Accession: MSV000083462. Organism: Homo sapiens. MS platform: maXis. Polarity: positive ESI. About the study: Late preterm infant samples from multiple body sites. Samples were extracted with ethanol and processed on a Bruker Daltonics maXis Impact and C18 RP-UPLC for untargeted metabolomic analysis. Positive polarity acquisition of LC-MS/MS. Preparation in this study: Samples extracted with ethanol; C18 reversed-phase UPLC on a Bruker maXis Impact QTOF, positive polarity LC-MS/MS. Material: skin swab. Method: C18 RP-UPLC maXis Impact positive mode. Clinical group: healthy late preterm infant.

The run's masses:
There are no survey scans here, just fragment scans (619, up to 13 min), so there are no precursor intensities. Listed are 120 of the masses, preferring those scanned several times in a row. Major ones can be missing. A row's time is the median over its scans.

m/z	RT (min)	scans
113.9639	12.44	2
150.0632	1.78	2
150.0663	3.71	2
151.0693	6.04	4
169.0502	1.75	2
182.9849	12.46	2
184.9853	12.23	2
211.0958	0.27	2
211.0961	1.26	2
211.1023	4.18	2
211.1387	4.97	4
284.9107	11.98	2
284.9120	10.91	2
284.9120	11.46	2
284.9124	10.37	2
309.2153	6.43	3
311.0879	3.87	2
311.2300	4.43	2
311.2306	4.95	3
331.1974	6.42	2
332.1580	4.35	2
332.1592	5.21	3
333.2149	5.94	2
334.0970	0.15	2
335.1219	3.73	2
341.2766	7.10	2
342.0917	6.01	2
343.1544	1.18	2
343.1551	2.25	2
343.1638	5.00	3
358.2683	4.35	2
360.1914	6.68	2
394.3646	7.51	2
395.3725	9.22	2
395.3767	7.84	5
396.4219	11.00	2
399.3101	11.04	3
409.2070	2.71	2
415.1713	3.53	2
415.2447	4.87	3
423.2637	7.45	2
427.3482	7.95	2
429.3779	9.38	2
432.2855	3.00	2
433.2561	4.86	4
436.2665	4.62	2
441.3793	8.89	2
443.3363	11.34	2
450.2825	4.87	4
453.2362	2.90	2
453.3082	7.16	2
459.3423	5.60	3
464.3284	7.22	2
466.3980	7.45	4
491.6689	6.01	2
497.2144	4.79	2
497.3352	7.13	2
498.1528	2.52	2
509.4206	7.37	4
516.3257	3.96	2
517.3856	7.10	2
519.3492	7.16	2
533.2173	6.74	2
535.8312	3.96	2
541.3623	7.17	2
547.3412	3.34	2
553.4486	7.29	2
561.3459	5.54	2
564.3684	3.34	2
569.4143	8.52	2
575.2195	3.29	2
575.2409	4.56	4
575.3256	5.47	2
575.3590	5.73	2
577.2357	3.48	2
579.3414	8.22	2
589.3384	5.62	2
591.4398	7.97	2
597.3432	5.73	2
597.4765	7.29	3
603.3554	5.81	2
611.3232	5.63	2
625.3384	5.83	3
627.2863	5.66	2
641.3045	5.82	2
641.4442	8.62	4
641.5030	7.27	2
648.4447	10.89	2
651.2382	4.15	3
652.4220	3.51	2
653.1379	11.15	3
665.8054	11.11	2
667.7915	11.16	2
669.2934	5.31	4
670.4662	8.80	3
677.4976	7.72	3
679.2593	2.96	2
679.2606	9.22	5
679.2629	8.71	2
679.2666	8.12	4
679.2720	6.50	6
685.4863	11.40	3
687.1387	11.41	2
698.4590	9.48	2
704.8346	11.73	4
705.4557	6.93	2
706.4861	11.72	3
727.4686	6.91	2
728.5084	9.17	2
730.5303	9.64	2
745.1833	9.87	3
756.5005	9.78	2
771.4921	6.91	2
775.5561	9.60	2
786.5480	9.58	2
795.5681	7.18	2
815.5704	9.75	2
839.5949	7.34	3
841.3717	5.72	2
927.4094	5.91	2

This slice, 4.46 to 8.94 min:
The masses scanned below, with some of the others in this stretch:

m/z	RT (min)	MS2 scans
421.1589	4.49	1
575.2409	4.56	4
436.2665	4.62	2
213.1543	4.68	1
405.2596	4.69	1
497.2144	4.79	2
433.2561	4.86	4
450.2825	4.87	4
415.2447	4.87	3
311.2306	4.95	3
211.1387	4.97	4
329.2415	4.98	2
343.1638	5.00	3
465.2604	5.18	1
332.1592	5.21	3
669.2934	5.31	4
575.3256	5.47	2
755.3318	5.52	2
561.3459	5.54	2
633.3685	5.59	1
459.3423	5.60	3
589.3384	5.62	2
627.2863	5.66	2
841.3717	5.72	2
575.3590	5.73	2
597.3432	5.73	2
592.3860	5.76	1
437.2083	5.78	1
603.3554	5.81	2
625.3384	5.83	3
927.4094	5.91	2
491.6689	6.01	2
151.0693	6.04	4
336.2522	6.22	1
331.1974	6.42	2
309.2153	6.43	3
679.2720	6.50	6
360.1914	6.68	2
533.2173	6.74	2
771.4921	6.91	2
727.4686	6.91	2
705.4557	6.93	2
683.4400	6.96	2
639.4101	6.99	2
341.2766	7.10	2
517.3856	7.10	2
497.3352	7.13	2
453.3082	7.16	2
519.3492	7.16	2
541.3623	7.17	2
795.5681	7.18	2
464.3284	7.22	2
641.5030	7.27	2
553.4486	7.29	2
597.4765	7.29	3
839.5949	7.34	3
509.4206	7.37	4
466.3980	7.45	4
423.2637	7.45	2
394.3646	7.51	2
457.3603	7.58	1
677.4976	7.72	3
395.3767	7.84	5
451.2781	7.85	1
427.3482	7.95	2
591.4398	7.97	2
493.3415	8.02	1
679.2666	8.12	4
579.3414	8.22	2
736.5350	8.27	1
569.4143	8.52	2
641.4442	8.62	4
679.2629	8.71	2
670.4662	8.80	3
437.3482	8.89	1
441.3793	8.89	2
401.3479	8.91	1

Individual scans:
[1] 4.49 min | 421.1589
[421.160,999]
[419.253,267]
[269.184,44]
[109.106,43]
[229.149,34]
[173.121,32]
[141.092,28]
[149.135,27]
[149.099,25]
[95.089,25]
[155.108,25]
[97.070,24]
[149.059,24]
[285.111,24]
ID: Tentative composition C23H26NaO6+. This ion alone may not settle the call.

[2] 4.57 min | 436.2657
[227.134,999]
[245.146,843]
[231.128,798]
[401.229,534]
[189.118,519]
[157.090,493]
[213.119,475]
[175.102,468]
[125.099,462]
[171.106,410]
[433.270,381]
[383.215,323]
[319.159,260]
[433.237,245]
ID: Precursor loses H2O + NH3 to 401.229.

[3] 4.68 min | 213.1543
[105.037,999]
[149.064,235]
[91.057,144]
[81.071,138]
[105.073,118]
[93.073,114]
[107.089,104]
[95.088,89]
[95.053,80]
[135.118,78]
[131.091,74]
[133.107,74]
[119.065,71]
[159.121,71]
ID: Not annotated.

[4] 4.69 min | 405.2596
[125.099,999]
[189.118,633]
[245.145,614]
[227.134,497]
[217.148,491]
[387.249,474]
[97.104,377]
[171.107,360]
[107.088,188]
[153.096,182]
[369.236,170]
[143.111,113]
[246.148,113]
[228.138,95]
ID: Tentative composition C24H37O5+. This scan alone may not settle the call. Some main peaks are unassigned, so the spectrum may be mixed.

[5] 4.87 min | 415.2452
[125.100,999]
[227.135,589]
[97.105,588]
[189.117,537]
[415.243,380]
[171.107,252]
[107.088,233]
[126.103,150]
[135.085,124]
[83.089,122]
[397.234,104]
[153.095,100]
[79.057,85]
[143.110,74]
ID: Tentative composition C23H36NaO5+. This ion alone may not settle the call. Some main peaks are unassigned, so the spectrum may be mixed.

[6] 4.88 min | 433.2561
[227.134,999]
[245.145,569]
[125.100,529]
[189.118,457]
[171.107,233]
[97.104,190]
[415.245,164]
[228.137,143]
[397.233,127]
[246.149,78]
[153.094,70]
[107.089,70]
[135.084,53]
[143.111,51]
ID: Precursor loses H2O to 415.245, 2 H2O to 397.233.

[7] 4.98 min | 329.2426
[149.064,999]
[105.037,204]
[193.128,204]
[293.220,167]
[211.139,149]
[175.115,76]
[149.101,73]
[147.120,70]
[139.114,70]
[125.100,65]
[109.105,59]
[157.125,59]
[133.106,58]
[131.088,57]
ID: Precursor loses 2 H2O to 293.220. By mass alone: 139.114 C9H15O+.

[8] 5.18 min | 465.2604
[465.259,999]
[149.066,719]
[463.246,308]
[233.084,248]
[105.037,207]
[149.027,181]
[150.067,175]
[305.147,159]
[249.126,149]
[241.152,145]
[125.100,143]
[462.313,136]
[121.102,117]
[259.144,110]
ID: By mass alone: 121.102 C9H13+.

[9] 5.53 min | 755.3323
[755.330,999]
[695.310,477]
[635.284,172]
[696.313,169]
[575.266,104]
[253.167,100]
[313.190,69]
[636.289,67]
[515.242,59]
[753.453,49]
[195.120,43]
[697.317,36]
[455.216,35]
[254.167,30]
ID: Precursor loses C2H4O2 to 695.310, C6H12O6 to 575.266.

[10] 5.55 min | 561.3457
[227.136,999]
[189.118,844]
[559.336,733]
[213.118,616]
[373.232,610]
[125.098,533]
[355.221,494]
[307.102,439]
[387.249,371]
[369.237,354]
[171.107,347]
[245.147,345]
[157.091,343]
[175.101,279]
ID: Unknown.

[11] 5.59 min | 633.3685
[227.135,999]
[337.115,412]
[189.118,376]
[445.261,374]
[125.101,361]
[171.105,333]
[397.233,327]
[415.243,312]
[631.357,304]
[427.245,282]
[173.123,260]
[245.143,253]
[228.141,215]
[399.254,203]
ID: Unassigned.

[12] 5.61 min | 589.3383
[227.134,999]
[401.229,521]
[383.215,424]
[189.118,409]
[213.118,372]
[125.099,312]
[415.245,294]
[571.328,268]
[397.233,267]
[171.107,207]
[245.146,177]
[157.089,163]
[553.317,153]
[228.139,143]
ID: Precursor loses H2O to 571.328, 2 H2O to 553.317.

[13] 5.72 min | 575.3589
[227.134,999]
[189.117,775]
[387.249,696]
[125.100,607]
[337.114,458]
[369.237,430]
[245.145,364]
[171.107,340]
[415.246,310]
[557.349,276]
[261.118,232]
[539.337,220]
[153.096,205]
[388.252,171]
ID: Precursor loses H2O to 557.349, 2 H2O to 539.337.

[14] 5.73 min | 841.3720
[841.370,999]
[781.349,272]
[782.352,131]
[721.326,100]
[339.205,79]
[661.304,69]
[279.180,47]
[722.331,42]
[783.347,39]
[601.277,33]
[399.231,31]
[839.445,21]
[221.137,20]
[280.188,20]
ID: Precursor loses C2H4O2 to 781.349, C6H12O6 to 661.304.

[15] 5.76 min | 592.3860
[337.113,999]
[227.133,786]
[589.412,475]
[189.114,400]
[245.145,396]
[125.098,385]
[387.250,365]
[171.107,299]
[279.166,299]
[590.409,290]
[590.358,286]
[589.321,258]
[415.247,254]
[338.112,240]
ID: By mass alone: 125.098 C8H13O+.

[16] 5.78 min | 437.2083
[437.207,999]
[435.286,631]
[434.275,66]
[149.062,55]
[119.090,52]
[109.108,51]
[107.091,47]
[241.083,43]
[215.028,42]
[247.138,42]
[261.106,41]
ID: Tentative composition C23H30N2NaO5+. This ion alone may not settle the call.

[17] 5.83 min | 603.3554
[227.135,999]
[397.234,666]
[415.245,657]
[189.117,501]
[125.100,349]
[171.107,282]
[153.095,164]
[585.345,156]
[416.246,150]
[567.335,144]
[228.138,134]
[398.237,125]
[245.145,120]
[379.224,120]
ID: Precursor loses H2O to 585.345, 2 H2O to 567.335.

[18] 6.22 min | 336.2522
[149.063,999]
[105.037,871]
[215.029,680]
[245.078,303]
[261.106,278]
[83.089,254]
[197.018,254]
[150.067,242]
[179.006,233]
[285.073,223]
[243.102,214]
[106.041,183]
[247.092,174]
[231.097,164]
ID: Tentative composition C20H34NO3+. This scan alone may not settle the call. Some main peaks are unassigned, so the spectrum may be mixed.

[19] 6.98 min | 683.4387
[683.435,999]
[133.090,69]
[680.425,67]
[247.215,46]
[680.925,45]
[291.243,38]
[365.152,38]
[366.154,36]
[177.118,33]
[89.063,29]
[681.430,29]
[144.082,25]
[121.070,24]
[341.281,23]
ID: Tentative composition C35H64NaO11+. This scan alone may not settle the call.

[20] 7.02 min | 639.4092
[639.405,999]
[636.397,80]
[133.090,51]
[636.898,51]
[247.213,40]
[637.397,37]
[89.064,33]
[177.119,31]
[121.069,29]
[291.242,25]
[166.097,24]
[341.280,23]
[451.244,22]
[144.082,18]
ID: Tentative composition C33H60NaO10+. This scan alone may not settle the call.

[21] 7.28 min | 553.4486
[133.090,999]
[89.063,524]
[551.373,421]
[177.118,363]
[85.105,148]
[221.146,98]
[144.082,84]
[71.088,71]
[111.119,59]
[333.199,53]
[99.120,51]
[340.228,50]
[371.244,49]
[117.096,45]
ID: Tentative composition C28H61N2O8+. This ion alone may not settle the call. Some main peaks are unassigned, so the spectrum may be mixed.

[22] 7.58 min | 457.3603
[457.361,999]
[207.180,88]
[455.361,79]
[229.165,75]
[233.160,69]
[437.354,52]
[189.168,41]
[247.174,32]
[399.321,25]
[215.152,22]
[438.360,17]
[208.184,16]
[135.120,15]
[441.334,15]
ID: Precursor loses HF to 437.354.

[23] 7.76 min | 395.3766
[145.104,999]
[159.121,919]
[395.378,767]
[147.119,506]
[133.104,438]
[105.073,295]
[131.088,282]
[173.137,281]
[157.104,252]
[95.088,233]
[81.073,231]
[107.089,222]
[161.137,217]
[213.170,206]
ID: No confident match or formula.

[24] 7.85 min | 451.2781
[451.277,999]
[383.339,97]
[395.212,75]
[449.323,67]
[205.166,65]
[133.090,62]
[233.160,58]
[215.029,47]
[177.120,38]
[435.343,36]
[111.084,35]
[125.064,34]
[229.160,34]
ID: Tentative composition C27H40NaO4+. This ion alone may not settle the call.

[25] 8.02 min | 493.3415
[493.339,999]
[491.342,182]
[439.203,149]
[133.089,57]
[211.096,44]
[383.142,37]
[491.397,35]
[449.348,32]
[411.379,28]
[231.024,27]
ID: Tentative composition C29H46N2NaO3+. This ion alone may not settle the call.

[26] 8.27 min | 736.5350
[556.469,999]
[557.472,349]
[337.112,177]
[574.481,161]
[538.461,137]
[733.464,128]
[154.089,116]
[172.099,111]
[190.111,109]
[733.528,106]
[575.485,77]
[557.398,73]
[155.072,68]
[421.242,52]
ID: Precursor loses C6H10O5 to 574.481, C6H12O6 to 556.469.

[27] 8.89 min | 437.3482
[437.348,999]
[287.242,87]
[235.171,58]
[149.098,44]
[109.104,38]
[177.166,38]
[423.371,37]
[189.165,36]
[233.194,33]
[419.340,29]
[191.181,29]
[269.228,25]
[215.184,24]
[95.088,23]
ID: Precursor loses H2O to 419.340.

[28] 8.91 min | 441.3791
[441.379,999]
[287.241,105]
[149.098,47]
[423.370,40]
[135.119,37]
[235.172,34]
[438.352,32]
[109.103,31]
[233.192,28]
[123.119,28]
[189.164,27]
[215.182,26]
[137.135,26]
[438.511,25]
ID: Precursor loses H2O to 423.370. By mass alone: 135.119 C10H15+, 123.119 C9H15+, 109.103 C8H13+.

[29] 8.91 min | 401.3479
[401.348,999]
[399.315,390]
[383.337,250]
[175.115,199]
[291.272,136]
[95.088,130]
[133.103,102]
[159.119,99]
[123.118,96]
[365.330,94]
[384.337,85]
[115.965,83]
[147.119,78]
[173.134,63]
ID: Precursor loses H2O to 383.337, 2 H2O to 365.330. By mass alone: 123.118 C9H15+.

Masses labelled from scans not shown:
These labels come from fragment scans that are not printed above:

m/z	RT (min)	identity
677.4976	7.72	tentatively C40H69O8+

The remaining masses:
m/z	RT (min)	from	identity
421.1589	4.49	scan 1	tentatively C23H26NaO6+
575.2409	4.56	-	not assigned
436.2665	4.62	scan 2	not assigned
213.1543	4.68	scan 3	not assigned
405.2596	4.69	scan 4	tentatively C24H37O5+ (the spectrum may be mixed)
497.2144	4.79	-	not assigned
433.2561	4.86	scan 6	not assigned
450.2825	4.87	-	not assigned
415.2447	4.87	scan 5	tentatively C23H36NaO5+ (the spectrum may be mixed)
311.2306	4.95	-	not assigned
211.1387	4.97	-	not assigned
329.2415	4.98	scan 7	not assigned
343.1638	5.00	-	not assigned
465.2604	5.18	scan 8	not assigned
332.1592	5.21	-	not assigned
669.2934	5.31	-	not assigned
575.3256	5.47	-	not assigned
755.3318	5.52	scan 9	not assigned
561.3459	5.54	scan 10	not assigned
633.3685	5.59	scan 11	not assigned
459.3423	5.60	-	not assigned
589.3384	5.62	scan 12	not assigned
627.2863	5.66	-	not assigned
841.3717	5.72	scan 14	not assigned
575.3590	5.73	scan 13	not assigned
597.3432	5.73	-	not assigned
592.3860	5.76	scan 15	not assigned
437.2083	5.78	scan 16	tentatively C23H30N2NaO5+
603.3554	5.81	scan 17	not assigned
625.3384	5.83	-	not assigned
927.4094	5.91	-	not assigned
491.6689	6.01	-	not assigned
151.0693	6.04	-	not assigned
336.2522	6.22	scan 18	tentatively C20H34NO3+ (the spectrum may be mixed)
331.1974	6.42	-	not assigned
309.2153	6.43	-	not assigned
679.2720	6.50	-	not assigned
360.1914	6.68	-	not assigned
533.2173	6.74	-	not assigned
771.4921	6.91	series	likely a PEG-type polymer or detergent, in a series 44.026 Da apart in neutral mass
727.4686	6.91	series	likely a PEG-type polymer or detergent, in a series 44.026 Da apart in neutral mass
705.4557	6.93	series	likely a PEG-type polymer or detergent, in a series 44.026 Da apart in neutral mass
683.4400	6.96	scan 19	tentatively C35H64NaO11+, in a PEG-type series, so probably a contaminant
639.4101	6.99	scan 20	tentatively C33H60NaO10+, in a PEG-type series, so probably a contaminant
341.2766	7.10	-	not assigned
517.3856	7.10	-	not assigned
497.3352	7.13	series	likely a PEG-type polymer or detergent, in a series 44.026 Da apart in neutral mass
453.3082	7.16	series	likely a PEG-type polymer or detergent, in a series 44.026 Da apart in neutral mass
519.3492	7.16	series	likely a PEG-type polymer or detergent, in a series 44.026 Da apart in neutral mass
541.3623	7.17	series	likely a PEG-type polymer or detergent, in a series 44.026 Da apart in neutral mass
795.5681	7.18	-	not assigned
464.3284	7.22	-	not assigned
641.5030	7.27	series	likely a PEG-type polymer or detergent, in a series 44.026 Da apart in neutral mass
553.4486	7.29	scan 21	tentatively C28H61N2O8+ (the spectrum may be mixed)
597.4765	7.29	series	likely a PEG-type polymer or detergent, in a series 44.026 Da apart in neutral mass
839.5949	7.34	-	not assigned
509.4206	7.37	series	likely a PEG-type polymer or detergent, in a series 44.026 Da apart in neutral mass
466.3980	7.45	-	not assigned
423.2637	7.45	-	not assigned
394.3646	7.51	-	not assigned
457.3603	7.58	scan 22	not assigned
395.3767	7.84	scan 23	not assigned
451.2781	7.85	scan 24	tentatively C27H40NaO4+
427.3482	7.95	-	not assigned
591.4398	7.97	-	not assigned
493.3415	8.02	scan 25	tentatively C29H46N2NaO3+
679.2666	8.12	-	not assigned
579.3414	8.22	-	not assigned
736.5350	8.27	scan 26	not assigned
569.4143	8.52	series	likely a PEG-type polymer or detergent, in a series 44.026 Da apart in neutral mass
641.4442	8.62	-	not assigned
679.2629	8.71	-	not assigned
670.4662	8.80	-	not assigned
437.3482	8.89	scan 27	not assigned
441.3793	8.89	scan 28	not assigned
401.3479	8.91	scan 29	not assigned